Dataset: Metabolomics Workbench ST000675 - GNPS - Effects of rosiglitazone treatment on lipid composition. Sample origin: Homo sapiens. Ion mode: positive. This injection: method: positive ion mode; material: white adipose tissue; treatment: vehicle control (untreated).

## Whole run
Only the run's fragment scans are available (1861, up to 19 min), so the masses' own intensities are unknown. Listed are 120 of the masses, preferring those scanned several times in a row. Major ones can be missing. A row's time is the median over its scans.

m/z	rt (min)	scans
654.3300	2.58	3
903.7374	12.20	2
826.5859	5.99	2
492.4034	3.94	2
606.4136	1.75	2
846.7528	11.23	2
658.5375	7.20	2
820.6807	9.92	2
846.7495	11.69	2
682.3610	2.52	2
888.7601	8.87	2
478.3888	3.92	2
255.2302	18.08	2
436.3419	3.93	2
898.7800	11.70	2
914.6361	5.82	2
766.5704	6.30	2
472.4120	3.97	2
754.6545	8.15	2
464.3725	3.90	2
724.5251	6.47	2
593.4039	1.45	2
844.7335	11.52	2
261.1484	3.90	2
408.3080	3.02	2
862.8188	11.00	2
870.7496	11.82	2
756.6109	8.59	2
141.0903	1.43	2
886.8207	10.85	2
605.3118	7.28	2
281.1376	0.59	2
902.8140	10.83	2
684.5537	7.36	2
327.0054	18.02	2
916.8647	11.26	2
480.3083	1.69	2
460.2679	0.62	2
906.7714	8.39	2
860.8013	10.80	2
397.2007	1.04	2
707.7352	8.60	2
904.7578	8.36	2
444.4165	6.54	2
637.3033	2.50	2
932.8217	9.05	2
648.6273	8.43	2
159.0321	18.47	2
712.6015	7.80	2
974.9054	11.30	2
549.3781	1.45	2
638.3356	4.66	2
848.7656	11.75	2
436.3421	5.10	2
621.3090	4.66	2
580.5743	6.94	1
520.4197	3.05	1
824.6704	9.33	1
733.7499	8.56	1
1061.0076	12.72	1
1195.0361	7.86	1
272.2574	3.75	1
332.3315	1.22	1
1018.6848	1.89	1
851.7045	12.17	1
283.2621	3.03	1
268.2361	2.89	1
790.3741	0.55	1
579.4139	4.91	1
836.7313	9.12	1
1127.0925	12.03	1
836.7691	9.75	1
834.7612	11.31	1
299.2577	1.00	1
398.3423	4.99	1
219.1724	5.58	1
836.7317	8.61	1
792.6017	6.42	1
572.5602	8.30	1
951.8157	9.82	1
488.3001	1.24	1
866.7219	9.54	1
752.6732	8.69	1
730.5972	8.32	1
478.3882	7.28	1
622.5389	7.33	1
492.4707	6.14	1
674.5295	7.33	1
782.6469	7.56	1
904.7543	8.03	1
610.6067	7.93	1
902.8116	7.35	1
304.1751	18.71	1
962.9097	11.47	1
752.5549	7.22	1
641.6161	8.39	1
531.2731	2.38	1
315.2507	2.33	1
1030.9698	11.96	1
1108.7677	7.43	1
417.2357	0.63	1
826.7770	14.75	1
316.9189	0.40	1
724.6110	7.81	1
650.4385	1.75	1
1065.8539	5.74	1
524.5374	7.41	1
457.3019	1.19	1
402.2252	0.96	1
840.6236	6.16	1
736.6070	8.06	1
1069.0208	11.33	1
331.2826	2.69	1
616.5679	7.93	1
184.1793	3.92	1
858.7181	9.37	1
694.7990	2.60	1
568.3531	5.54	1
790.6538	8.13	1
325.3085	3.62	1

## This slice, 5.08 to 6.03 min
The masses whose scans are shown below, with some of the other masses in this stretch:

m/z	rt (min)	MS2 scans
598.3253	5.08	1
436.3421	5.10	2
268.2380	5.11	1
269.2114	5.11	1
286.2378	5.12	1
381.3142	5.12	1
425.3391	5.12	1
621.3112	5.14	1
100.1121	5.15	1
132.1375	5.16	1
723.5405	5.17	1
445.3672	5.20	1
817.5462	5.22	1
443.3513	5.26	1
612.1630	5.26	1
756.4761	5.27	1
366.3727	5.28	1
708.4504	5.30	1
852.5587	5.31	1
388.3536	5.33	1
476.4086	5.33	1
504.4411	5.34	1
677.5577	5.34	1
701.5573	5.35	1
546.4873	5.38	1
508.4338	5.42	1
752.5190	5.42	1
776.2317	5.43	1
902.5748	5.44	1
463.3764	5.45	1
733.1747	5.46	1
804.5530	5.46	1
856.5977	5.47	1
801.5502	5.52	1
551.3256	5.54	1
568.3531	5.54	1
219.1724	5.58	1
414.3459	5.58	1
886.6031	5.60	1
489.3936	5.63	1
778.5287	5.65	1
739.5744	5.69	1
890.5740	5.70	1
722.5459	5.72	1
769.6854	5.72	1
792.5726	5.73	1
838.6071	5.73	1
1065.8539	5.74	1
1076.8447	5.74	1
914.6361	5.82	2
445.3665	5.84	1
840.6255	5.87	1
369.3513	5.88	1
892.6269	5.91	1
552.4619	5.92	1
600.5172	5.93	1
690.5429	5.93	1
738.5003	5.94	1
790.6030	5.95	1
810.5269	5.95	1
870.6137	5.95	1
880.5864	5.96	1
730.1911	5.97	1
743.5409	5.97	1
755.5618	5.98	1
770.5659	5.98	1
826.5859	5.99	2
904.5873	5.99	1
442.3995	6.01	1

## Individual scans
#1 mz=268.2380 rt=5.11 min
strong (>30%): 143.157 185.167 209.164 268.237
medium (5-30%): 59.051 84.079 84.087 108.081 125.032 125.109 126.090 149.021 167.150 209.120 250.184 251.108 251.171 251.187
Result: Mass differences fit C3H9N to 209.164. Low-mass fragments fit 108.081 C7H10N+. Formula: undetermined. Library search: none.

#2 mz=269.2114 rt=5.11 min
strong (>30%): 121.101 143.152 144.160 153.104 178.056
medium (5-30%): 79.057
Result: Ion formula probably C16H29O3+. This ion alone may not settle the call.

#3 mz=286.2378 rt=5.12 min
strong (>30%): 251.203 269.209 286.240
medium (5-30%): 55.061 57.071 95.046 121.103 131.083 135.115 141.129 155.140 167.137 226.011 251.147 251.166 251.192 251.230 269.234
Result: Mass differences fit H2O + NH3 to 251.203. Low-mass fragments fit 57.071 C4H9+. Formula: undetermined. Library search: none.

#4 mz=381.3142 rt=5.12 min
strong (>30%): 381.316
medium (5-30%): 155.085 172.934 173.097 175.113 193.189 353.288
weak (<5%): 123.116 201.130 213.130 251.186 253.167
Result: Ion formula probably C27H41O+. This ion alone may not settle the call.

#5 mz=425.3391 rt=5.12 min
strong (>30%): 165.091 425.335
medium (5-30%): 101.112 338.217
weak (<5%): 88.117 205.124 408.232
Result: Ranked ion formulas (unconfirmed): C29H45O2+, score 0.39. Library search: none.

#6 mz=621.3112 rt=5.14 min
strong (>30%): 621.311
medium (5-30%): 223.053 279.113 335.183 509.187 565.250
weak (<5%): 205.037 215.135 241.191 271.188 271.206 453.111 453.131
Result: Likely formula C33H50O7P2 ([M+H]+, ion C33H51O7P2+).
Assigned peaks:
- 271.206 C19H27O+
- 509.187 C25H35O7P2+
- 565.250 C29H43O7P2+
- 621.311 C33H51O7P2+ precursor

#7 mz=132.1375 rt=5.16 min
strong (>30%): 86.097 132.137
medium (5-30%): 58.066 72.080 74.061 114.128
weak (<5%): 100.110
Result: Likely formula C7H17NO ([M+H]+, ion C7H18NO+).
Assigned peaks:
- 58.066 C3H8N+
- 72.080 C4H10N+
- 74.061 C3H8NO+
- 86.097 C5H12N+
- 114.128 C7H16N+
- 132.137 C7H18NO+ precursor
Ranked candidates for C7H17NO [M+H]+:
- N-methyl-N-propylpropan-1-amine oxide, CCC[N+](C)([O-])CCC (in silico), p=13%
- not listed, p=87%

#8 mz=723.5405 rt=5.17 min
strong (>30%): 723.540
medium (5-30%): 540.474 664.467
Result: Tentatively the lipid SM 34:2;O2 (C39H77N2O6P, [M+Na]+).
Assigned peaks:
- 664.467 C36H68NNaO6P+
- 723.540 C39H77N2NaO6P+ precursor

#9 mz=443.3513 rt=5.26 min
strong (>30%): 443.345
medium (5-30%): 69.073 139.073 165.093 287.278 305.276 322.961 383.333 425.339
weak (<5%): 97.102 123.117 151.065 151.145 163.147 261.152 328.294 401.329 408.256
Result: Mass differences fit C2H4O2 to 383.333. Low-mass fragments fit 123.117 C9H15+, 97.102 C7H13+. Formula: undetermined. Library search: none.

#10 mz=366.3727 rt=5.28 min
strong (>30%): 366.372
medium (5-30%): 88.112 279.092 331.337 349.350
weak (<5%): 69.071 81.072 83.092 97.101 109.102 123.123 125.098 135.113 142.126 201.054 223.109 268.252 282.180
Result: Mass differences fit H2O + NH3 to 331.337. Low-mass fragments fit 109.102 C8H13+, 97.101 C7H13+, 88.112 C5H14N+. Formula: undetermined. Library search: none.

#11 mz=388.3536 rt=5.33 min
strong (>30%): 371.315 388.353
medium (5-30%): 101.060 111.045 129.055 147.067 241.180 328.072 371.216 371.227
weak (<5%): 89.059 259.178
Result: Low-mass fragments fit 111.045 C6H7O2+, 89.059 C4H9O2+. Formula: undetermined. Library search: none.

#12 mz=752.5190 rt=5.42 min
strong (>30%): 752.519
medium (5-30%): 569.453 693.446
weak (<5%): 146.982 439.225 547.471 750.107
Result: Likely formula C40H76NO8P ([M+Na]+, ion C40H76NNaO8P+). Class: Glycerophospholipids.
Assigned peaks:
- 146.982 C2H5NaO4P+
- 439.225 C21H37NaO6P+
- 693.446 C37H67NaO8P+
- 752.519 C40H76NNaO8P+ precursor

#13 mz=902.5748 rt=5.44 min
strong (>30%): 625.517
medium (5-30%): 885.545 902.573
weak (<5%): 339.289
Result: Likely formula C47H81O13P ([M+NH4]+, ion C47H85NO13P+). Class: Glycerophospholipids.
Assigned peaks:
- 339.289 C21H39O3+
- 885.545 C47H82O13P+
- 902.573 C47H85NO13P+ precursor

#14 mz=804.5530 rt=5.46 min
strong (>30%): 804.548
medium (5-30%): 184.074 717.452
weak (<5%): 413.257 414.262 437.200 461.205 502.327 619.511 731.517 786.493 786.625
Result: Level 3: PC 38:7 | C46H78NO8P | [M+H]+.
Assigned peaks:
- 184.074 C5H15NO4P+
- 502.327 C26H49NO6P+
- 717.452 C41H66O8P+
- 804.548 C46H79NO8P+ precursor

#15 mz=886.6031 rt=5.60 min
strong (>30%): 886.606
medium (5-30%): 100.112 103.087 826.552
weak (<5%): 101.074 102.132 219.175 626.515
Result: Low-mass fragments fit 103.087 C4H11N2O+, 100.112 C6H14N+. Formula: undetermined. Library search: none.

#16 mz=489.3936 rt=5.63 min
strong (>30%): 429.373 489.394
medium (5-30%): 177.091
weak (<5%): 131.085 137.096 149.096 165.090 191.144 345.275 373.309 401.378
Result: Ion formula probably C31H53O4+. A better scan would help confirm this.
Assigned peaks:
- 131.085 C10H11+
- 137.096 C9H13O+
- 149.096 C10H13O+
- 165.090 C10H13O2+
- 177.091 C11H13O2+
- 373.309 C25H41O2+
- 401.378 C28H49O+
- 429.373 C29H49O2+
- 489.394 C31H53O4+ precursor

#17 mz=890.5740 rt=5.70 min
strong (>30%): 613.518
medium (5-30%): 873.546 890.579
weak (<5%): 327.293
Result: phosphatidylinositol; PI 37:4; C46H81O13P; [M+NH4]+.
Assigned peaks:
- 613.518 C40H69O4+
- 873.546 C46H82O13P+
- 890.579 C46H85NO13P+ precursor

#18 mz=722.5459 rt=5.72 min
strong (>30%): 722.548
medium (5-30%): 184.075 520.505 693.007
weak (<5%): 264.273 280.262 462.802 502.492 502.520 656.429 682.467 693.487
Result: Ion formula probably C40H78NNaO6P+. This ion alone may not settle the call.
Assigned peaks:
- 184.075 C12H10NO+
- 502.492 C32H65NNaO+
- 722.548 C40H78NNaO6P+ precursor

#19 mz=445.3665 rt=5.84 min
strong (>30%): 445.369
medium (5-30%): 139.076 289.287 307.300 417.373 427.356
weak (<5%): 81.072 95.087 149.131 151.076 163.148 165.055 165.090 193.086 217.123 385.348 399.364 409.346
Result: Ion formula C29H49O3+; adduct and structure open.
Assigned peaks:
- 139.076 C8H11O2+
- 149.131 C11H17+
- 151.076 C9H11O2+
- 163.148 C12H19+
- 165.055 C9H9O3+
- 165.090 C10H13O2+
- 193.086 C11H13O3+
- 217.123 C14H17O2+
- 289.287 C21H37+
- 307.300 C21H39O+
- 385.348 C27H45O+
- 399.364 C28H47O+
- 409.346 C29H45O+
- 417.373 C28H49O2+
- 427.356 C29H47O2+
- 445.369 C29H49O3+ precursor

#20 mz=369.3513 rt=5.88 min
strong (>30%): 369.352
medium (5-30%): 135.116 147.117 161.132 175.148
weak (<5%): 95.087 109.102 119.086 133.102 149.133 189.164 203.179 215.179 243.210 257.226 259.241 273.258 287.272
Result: Ion formula C27H45+; adduct and structure open.
Assigned peaks:
- 109.102 C8H13+
- 119.086 C9H11+
- 133.102 C10H13+
- 135.116 C10H15+
- 147.117 C11H15+
- 149.133 C11H17+
- 161.132 C12H17+
- 175.148 C13H19+
- 189.164 C14H21+
- 203.179 C15H23+
- 215.179 C16H23+
- 243.210 C18H27+
- 257.226 C19H29+
- 259.241 C19H31+
- 273.258 C20H33+
- 287.272 C21H35+
- 369.352 C27H45+ precursor

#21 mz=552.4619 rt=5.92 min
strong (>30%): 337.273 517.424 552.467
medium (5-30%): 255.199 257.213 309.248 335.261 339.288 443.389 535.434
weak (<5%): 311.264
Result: Mass differences fit NH3 to 535.434, H2O + NH3 to 517.424. Formula: undetermined. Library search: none. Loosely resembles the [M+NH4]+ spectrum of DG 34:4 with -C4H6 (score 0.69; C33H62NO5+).

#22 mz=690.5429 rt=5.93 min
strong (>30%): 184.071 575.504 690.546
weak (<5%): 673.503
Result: Ion formula probably C38H77NO7P+.

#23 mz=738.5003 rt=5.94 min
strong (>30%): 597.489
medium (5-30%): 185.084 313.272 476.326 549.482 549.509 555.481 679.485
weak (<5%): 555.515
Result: [M+H]+ of PE 36:5, C41H72NO8P (rule-based lipid annotation).
Assigned peaks:
- 313.272 C19H37O3+
- 555.515 C38H67O2+
- 597.489 C39H65O4+

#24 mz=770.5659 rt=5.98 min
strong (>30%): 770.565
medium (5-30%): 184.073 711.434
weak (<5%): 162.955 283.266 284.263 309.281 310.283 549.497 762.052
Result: Ion formula probably C43H81NO8P+. A better scan would help confirm this.

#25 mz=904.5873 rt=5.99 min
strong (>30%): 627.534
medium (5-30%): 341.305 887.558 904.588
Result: Likely formula C47H83O13P ([M+NH4]+, ion C47H87NO13P+). Class: Glycerophospholipids.
Assigned peaks:
- 341.305 C21H41O3+
- 627.534 C41H71O4+
- 887.558 C47H84O13P+
- 904.588 C47H87NO13P+ precursor

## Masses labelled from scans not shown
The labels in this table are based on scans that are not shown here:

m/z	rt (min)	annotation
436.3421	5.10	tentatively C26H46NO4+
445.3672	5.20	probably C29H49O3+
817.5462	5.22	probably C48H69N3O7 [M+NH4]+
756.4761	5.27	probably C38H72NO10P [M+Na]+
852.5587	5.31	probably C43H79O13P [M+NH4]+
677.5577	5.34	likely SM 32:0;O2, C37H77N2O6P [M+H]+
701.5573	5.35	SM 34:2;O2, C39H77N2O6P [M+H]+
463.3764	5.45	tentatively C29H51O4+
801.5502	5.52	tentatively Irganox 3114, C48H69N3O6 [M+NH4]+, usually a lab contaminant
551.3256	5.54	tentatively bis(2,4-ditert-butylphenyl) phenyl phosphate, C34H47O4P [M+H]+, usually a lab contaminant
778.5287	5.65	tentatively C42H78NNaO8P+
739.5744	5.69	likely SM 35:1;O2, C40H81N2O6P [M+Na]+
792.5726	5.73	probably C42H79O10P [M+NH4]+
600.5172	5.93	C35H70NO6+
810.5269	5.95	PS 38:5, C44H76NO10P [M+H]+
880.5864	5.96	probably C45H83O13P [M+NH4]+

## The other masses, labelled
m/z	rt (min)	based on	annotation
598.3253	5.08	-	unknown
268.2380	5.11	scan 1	unknown
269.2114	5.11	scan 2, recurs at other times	tentatively C16H29O3+ (perhaps background, or a peak's tail)
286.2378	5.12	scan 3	unknown
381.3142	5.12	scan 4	tentatively C27H41O+
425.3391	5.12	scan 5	unknown
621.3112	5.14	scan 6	probably C33H50O7P2 [M+H]+
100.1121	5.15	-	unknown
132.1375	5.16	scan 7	probably C7H17NO [M+H]+
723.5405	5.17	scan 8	tentatively SM 34:2;O2, C39H77N2O6P [M+Na]+
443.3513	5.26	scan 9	unknown
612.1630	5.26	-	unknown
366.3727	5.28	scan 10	unknown
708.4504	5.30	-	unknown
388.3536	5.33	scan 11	unknown
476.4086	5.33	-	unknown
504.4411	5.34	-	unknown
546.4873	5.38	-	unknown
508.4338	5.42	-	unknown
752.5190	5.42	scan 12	probably C40H76NO8P [M+Na]+
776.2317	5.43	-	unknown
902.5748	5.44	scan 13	probably C47H81O13P [M+NH4]+
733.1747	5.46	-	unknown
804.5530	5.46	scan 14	PC 38:7, C46H78NO8P [M+H]+
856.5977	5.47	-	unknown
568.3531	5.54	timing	probably [M+NH4]+ of the molecule that gives 551.3256 (tentatively bis(2,4-ditert-butylphenyl) phenyl phosphate), usually a lab contaminant
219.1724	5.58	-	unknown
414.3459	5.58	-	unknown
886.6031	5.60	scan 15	unknown
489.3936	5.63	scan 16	tentatively C31H53O4+
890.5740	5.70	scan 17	PI 37:4, C46H81O13P [M+NH4]+
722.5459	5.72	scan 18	tentatively C40H78NNaO6P+
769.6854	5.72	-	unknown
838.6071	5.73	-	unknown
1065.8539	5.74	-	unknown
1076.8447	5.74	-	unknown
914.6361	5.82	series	likely a PEG-type polymer or detergent, one of a series with steps of C2H4O
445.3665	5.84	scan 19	C29H49O3+
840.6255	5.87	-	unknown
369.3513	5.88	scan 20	C27H45+
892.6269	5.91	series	likely a PEG-type polymer or detergent, one of a series with steps of C2H4O
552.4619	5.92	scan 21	unknown
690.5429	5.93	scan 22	tentatively C38H77NO7P+
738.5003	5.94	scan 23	PE 36:5, C41H72NO8P [M+H]+
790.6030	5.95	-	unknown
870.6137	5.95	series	likely a PEG-type polymer or detergent, one of a series with steps of C2H4O
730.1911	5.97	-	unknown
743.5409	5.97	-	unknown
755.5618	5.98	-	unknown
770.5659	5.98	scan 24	tentatively C43H81NO8P+
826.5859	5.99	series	likely a PEG-type polymer or detergent, one of a series with steps of C2H4O
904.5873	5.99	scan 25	probably C47H83O13P [M+NH4]+
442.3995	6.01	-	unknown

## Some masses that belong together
- At 5.54 min, 2 masses probably come from one molecule, tentatively bis(2,4-ditert-butylphenyl) phenyl phosphate (C34H47O4P), usually a lab contaminant: 551.3256 [M+H]+ and 568.3531 [M+NH4]+.